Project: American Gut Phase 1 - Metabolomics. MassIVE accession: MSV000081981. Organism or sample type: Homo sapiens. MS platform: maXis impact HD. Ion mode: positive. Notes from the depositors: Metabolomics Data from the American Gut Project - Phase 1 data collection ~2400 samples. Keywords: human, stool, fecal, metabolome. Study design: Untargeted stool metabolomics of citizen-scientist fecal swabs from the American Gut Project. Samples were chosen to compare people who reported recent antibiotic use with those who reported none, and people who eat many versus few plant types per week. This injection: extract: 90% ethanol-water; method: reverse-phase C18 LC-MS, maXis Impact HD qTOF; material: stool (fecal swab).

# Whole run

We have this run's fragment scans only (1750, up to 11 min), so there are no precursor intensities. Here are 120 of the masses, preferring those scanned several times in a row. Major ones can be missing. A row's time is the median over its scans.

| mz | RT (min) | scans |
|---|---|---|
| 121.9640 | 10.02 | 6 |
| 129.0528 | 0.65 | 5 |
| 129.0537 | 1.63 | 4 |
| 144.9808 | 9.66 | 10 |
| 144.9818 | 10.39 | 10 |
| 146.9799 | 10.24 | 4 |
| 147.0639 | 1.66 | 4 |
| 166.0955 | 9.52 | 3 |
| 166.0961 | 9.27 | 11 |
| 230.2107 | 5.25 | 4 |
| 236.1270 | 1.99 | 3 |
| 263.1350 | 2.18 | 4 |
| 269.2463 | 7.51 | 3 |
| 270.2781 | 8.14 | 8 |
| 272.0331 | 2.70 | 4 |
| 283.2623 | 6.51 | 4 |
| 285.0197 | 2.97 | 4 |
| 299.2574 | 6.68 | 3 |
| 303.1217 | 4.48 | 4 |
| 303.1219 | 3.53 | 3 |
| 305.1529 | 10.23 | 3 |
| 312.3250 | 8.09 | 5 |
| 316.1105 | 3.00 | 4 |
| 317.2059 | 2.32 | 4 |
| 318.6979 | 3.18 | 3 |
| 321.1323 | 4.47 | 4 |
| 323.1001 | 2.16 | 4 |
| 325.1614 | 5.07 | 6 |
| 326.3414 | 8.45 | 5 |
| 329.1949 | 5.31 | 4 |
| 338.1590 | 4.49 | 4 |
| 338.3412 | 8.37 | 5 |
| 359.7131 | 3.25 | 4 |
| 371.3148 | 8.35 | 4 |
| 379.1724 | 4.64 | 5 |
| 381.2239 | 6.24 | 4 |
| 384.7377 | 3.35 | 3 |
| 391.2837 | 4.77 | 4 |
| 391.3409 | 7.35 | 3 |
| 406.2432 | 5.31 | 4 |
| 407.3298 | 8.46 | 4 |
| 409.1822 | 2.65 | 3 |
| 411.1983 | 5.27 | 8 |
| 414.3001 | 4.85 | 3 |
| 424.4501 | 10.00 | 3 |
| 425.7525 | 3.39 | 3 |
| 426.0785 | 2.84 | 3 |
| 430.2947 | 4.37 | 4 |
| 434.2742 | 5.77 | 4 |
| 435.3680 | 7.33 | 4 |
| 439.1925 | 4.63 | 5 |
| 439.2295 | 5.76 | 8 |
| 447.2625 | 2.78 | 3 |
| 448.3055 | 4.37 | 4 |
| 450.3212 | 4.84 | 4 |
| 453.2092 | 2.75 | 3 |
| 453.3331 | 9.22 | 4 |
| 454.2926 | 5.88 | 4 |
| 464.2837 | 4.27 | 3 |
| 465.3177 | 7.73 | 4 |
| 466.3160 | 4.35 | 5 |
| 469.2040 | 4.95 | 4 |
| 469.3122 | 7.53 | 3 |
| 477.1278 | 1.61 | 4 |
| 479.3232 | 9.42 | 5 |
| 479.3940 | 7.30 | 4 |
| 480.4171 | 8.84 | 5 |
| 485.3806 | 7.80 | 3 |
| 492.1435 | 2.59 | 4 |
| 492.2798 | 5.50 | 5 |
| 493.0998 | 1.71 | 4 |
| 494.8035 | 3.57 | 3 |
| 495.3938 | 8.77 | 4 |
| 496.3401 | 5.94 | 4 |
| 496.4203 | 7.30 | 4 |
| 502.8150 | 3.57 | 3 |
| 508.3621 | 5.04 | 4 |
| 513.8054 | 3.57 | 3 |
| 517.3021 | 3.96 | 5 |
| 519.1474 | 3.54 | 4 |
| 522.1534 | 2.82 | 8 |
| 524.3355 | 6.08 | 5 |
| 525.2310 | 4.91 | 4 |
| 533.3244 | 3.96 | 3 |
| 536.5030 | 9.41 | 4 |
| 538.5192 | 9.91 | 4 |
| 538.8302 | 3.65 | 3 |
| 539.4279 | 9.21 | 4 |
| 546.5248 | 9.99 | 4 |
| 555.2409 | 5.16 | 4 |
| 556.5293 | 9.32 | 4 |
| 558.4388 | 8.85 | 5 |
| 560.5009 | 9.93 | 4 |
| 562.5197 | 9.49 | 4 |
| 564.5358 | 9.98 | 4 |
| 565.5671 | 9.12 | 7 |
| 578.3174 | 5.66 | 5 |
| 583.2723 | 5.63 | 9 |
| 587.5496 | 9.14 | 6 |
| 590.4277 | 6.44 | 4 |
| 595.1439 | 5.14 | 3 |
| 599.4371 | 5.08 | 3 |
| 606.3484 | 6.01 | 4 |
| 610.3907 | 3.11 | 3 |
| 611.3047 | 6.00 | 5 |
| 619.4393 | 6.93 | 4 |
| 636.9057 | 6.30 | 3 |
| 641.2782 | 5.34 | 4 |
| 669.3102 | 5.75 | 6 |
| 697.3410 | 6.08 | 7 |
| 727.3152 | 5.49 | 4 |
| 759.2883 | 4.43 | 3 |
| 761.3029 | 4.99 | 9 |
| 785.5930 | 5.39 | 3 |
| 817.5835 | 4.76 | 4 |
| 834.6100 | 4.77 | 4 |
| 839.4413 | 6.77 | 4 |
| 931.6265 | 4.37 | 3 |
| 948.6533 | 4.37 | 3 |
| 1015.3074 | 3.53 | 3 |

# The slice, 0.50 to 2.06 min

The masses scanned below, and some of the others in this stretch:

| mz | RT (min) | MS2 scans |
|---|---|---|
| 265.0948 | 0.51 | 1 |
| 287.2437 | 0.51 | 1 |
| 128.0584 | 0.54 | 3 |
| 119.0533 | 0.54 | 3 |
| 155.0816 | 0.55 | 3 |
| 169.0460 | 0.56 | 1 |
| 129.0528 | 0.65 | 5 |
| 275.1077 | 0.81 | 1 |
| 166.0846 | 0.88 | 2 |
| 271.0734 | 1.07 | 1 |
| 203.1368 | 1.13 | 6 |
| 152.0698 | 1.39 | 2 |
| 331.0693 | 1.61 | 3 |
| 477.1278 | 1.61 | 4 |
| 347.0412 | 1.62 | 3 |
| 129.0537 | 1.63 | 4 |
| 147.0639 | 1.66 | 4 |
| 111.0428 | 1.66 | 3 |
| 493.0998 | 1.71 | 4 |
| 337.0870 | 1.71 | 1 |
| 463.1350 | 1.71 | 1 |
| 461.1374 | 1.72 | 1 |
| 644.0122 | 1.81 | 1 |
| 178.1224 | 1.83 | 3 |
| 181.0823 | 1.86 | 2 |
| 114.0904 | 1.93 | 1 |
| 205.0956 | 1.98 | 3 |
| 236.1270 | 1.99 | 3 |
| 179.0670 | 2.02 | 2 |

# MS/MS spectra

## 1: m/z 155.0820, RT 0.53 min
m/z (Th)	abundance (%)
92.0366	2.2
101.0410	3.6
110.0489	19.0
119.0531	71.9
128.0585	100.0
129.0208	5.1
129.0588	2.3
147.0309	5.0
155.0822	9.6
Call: C7H11N2O2+; most likely C7H10N2O2 as [M+H]+. No structure assigned. A better scan would help confirm this.

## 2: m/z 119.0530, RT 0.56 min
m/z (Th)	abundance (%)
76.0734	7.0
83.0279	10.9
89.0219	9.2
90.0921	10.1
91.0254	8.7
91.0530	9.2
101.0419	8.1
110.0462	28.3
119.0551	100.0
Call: Losses from the precursor: H2O to 101.0419.

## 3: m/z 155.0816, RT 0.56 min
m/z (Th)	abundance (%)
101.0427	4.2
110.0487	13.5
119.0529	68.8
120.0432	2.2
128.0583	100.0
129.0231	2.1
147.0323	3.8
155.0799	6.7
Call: C7H11N2O2+; most likely C7H10N2O2 as [M+H]+. No structure assigned. A better scan would help confirm this.
Candidates for C7H10N2O2 [M+H]+, with the chance of each:
- Cc1ncc(CO)c(CO)n1 (in silico), p=0.08
- 1-(5-amino-2-pyridinyl)ethane-1,2-diol, Nc1ccc(C(O)CO)nc1, p=0.04
- none of these, p=0.88

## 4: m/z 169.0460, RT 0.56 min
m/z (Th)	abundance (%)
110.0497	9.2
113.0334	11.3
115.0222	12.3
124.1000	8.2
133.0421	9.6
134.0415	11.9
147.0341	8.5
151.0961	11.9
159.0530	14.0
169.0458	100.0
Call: Best ion formula, uncertain: C6H10NaO4+. This ion alone may not settle the call.

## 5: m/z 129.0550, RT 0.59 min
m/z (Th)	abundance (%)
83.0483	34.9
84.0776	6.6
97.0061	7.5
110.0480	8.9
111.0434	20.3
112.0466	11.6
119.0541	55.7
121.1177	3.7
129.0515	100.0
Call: Losses from the precursor: H2O to 111.0434, CH2O2 to 83.0483.

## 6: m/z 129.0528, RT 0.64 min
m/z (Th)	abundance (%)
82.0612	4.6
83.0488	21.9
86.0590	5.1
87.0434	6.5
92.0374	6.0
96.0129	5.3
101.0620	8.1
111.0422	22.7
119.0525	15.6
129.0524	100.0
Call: Losses from the precursor: H2O to 111.0422. Small ions: 87.0434 C4H7O2+.

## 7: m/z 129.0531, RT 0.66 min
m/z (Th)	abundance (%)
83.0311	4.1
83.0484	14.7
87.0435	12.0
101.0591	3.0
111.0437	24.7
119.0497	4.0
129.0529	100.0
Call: C6H9O3+; most likely C6H8O3 as [M+H]+. No structure assigned.
Peak assignments:
- m/z 83.0484 C5H7O+ (CH2O2 lost)
- m/z 87.0435 C4H7O2+ (C2H2O lost)
- m/z 101.0591 C5H9O2+ (CO lost)
- m/z 111.0437 C6H7O2+ (H2O lost)
- m/z 129.0529 precursor

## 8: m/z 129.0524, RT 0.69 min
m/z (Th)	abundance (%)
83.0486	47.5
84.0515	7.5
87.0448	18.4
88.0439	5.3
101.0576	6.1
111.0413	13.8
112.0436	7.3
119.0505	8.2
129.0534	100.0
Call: Losses from the precursor: H2O to 111.0413, CO to 101.0576. Small ions: 87.0448 C4H7O2+.

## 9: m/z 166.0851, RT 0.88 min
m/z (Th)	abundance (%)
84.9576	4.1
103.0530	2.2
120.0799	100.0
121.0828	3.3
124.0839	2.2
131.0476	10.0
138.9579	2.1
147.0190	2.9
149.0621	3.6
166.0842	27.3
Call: The ion is C9H12NO2+.
Peak assignments:
- m/z 120.0799 C8H10N+ (CH2O2 lost)
- m/z 131.0476 C9H7O+ (H2O + NH3 lost)
- m/z 166.0842 precursor

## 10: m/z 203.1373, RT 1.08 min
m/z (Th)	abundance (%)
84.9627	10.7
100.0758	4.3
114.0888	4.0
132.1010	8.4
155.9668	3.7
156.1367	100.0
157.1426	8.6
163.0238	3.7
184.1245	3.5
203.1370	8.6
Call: Best ion formula, uncertain: C9H19N2O3+. A better scan would help confirm this.

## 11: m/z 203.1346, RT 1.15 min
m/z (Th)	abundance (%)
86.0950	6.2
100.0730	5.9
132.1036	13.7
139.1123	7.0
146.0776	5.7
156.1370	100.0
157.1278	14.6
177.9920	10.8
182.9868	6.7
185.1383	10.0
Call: Losses from the precursor: CH2O2 to 157.1278.

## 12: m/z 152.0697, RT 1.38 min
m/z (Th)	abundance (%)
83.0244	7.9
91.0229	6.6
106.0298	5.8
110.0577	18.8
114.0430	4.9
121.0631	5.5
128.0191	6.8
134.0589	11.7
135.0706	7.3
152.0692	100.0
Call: C8H10NO2+; most likely C8H9NO2 as [M+H]+. No structure assigned.

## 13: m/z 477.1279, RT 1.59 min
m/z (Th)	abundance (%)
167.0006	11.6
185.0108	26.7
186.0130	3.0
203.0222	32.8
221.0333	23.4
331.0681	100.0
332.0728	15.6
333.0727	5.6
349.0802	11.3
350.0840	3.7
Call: Reads as metal adduct ion.

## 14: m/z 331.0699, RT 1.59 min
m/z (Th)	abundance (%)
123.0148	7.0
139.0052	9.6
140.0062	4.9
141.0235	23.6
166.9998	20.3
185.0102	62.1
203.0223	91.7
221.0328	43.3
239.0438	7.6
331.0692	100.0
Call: Reads as metal adduct ion.

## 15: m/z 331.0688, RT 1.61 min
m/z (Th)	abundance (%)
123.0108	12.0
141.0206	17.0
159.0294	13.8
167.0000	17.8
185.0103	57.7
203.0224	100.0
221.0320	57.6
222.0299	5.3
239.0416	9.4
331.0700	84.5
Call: Reads as metal adduct ion.

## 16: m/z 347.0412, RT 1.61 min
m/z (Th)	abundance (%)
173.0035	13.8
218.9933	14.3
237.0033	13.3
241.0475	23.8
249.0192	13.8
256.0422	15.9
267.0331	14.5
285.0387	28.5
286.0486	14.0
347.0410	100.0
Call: Formula candidates: C12H10F3N4O3S+ 0.14.

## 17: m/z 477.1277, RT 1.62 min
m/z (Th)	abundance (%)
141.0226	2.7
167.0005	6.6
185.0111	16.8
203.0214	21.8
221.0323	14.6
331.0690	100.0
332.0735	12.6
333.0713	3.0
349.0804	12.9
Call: Reads as metal adduct ion.

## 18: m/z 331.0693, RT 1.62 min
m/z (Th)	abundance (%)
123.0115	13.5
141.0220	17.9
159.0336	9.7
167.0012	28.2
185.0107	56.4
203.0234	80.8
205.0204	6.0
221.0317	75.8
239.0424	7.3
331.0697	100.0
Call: Reads as metal adduct ion.

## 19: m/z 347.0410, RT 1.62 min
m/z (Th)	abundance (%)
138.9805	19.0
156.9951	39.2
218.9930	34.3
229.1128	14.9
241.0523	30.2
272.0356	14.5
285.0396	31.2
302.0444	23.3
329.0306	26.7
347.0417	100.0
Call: Losses from the precursor: H2O to 329.0306. Formula candidates: C12H10F3N4O3S+ 0.26.

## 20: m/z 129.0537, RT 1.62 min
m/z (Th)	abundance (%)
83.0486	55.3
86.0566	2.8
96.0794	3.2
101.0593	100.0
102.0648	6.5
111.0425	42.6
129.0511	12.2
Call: The ion is C6H9O3+.
Peak assignments:
- m/z 83.0486 C5H7O+ (CH2O2 lost)
- m/z 101.0593 C5H9O2+ (CO lost)
- m/z 111.0425 C6H7O2+ (H2O lost)

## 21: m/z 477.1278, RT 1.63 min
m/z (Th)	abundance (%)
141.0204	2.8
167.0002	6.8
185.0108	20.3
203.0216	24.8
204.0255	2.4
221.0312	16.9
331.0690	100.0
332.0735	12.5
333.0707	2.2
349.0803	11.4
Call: Reads as metal adduct ion.

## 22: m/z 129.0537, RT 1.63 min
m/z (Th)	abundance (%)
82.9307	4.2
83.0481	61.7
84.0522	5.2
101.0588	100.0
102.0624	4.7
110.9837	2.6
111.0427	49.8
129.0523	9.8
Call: The ion is C6H9O3+.
Peak assignments:
- m/z 83.0481 C5H7O+ (CH2O2 lost)
- m/z 101.0588 C5H9O2+ (CO lost)
- m/z 111.0427 C6H7O2+ (H2O lost)
- m/z 129.0523 precursor

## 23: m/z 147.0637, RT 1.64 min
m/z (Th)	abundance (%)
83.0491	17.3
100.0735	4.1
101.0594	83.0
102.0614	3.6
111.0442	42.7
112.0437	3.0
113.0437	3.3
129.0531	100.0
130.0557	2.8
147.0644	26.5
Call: The ion is C6H11O4+.
Peak assignments:
- m/z 83.0491 C5H7O+ (CH2O2 + H2O lost)
- m/z 101.0594 C5H9O2+ (CH2O2 lost)
- m/z 111.0442 C6H7O2+ (2 H2O lost)
- m/z 129.0531 C6H9O3+ (H2O lost)
- m/z 147.0644 precursor

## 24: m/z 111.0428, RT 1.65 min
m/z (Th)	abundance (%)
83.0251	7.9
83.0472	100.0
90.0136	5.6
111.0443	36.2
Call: Best ion formula, uncertain: C6H7O2+. This ion alone may not settle the call.
Peak assignments:
- m/z 83.0472 C5H7O+ (CO lost)
- m/z 111.0443 precursor

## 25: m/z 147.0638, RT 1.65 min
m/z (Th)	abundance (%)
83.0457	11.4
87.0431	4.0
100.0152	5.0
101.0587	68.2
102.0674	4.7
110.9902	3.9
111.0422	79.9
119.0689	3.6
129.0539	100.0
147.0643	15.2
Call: The ion is C6H11O4+.
Peak assignments:
- m/z 87.0431 C4H7O2+ (C2H4O2 lost)
- m/z 101.0587 C5H9O2+ (CH2O2 lost)
- m/z 111.0422 C6H7O2+ (2 H2O lost)
- m/z 129.0539 C6H9O3+ (H2O lost)
- m/z 147.0643 precursor

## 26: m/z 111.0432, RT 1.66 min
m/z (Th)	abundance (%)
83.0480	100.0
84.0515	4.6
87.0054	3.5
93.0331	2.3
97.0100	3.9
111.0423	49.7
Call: Best ion formula, uncertain: C6H7O2+. This ion alone may not settle the call.
Peak assignments:
- m/z 83.0480 C5H7O+ (CO lost)
- m/z 111.0423 precursor

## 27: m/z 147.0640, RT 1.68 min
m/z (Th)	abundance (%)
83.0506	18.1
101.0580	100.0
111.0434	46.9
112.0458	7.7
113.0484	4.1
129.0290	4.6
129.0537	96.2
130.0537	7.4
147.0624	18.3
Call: C6H11O4+; most likely C6H10O4 as [M+H]+. No structure assigned.
Peak assignments:
- m/z 101.0580 C5H9O2+ (CH2O2 lost)
- m/z 111.0434 C6H7O2+ (2 H2O lost)
- m/z 129.0537 C6H9O3+ (H2O lost)

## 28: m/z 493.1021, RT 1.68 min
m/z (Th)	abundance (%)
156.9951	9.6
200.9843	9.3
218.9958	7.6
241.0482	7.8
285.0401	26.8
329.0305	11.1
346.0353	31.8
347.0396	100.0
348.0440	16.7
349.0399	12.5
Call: Reads as iron adduct ion (FeC18H29O12+).

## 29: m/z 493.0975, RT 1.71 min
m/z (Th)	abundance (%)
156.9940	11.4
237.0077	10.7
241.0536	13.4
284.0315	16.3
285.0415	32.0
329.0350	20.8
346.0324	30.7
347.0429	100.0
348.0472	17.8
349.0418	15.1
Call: Reads as iron adduct ion (FeC18H29O12+).

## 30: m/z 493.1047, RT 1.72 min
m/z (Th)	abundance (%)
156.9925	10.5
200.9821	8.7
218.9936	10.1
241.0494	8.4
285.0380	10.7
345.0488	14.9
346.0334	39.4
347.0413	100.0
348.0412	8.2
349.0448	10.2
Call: Reads as iron adduct ion (FeC18H29O12+).

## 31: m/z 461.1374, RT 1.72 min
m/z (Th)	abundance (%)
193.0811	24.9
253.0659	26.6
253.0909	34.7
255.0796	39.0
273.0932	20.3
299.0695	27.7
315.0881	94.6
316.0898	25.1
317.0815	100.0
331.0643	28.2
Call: Formula candidates: C22H25N2O7S+ 0.12.

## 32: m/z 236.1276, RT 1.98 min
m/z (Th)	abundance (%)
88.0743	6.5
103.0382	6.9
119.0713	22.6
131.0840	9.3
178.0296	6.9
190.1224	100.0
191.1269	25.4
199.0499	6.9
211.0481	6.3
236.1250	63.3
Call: C13H18NO3+; most likely C13H17NO3 as [M+H]+. No structure assigned.
Peak assignments:
- m/z 88.0743 C4H10NO+ (C9H8O2 lost)
- m/z 103.0382 C4H7O3+ (C9H11N lost)
- m/z 131.0840 C10H11+ (C3H7NO3 lost)
- m/z 190.1224 C12H16NO+ (CH2O2 lost)
- m/z 236.1250 precursor
Candidates for C13H17NO3 [M+H]+, with the chance of each:
- CC(=O)C(C)NC(Cc1ccccc1)C(=O)O (in silico), p=0.11
- none of these, p=0.89

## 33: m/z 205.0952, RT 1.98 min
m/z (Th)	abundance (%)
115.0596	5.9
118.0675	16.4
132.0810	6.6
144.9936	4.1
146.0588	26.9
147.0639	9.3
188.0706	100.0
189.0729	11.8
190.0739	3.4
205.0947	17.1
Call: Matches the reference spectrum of Tryptophan. Formula C11H12N2O2, ion [M+H]+, structure NC(Cc1c[nH]c2ccccc12)C(=O)O. The isomer O=C(O)CNCc1c[nH]c2ccccc12 fits about as well.
Peak assignments:
- m/z 132.0810 C9H10N+ (C2H3NO2 lost)
- m/z 146.0588 C9H8NO+ (C2H5NO lost)
- m/z 188.0706 C11H10NO2+ (NH3 lost)
- m/z 205.0947 precursor

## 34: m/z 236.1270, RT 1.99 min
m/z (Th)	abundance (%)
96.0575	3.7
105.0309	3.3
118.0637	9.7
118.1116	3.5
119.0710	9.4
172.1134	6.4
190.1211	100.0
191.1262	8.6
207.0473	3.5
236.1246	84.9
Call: C13H18NO3+; most likely C13H17NO3 as [M+H]+. No structure assigned. A better scan would help confirm this.
Peak assignments:
- m/z 118.0637 C8H8N+ (C5H10O3 lost)
- m/z 190.1211 C12H16NO+ (CH2O2 lost)
- m/z 236.1246 precursor
Candidates for C13H17NO3 [M+H]+, with the chance of each:
- CC(=O)C(C)NC(Cc1ccccc1)C(=O)O (in silico), p=0.17
- none of these, p=0.83

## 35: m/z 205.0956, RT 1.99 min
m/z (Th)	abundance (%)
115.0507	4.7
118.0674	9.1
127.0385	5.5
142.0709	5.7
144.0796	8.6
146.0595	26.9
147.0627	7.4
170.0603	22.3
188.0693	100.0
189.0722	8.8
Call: [M+H]+ of C11H12N2O2, probably Tryptophan, NC(Cc1c[nH]c2ccccc12)C(=O)O. A better scan would help confirm this.
Peak assignments:
- m/z 115.0507 C4H7N2O2+ (C7H6 lost)
- m/z 144.0796 C10H10N+ (CH3NO2 lost)
- m/z 146.0595 C9H8NO+ (C2H5NO lost)
- m/z 170.0603 C11H8NO+ (H2O + NH3 lost)
- m/z 188.0693 C11H10NO2+ (NH3 lost)
Candidates for C11H12N2O2 [M+H]+, with the chance of each:
- Tryptophan, NC(Cc1c[nH]c2ccccc12)C(=O)O, p=0.78
- none of these, p=0.22

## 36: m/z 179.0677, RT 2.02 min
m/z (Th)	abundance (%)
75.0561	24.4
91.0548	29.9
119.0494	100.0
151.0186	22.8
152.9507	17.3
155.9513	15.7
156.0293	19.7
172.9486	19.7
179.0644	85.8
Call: The ion is C8H12NaO3+. A better scan would help confirm this.
Peak assignments:
- m/z 91.0548 C7H7+
- m/z 119.0494 C8H7O+

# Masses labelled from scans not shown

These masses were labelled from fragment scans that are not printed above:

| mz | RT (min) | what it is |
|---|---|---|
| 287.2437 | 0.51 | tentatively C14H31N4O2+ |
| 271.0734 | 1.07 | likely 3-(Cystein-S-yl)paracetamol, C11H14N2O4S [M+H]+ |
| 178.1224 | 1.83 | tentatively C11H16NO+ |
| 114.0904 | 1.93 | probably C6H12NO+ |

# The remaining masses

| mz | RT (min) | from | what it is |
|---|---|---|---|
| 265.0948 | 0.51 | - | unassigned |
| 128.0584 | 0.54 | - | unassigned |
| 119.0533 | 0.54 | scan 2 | unassigned |
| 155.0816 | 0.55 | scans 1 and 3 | probably C7H10N2O2 [M+H]+ |
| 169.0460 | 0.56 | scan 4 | tentatively C6H10NaO4+ |
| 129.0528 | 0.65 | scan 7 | probably C6H8O3 [M+H]+ |
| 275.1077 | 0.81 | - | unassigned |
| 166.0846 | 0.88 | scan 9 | C9H12NO2+ |
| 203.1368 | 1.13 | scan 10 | tentatively C9H19N2O3+ |
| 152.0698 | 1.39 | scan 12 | probably C8H9NO2 [M+H]+ |
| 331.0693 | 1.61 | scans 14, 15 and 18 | probably a metal adduct ion |
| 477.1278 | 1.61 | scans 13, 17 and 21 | probably a metal adduct ion |
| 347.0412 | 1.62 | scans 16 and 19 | unassigned |
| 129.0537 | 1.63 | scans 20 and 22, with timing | probably [M+H-H2O]+ of the molecule that gives 147.0639 (C6H10O4) |
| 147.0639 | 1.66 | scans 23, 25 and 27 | probably C6H10O4 [M+H]+ |
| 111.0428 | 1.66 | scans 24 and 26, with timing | probably [M+H-2H2O]+ of the molecule that gives 147.0639 (C6H10O4) |
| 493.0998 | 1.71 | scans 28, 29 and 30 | probably an iron adduct ion |
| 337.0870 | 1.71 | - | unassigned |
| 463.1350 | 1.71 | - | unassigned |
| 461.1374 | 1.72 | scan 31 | unassigned |
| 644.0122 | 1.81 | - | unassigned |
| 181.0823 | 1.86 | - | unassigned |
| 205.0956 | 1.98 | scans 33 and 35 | putatively Tryptophan or an isomer, C11H12N2O2 [M+H]+ |
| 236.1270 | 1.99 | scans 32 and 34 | probably C13H17NO3 [M+H]+ |
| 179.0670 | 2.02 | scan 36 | probably C8H12NaO3+ |

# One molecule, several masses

- At 1.66 min, 3 masses probably come from one molecule, C6H10O4: 147.0639 [M+H]+, 129.0537 [M+H-H2O]+ and 111.0428 [M+H-2H2O]+.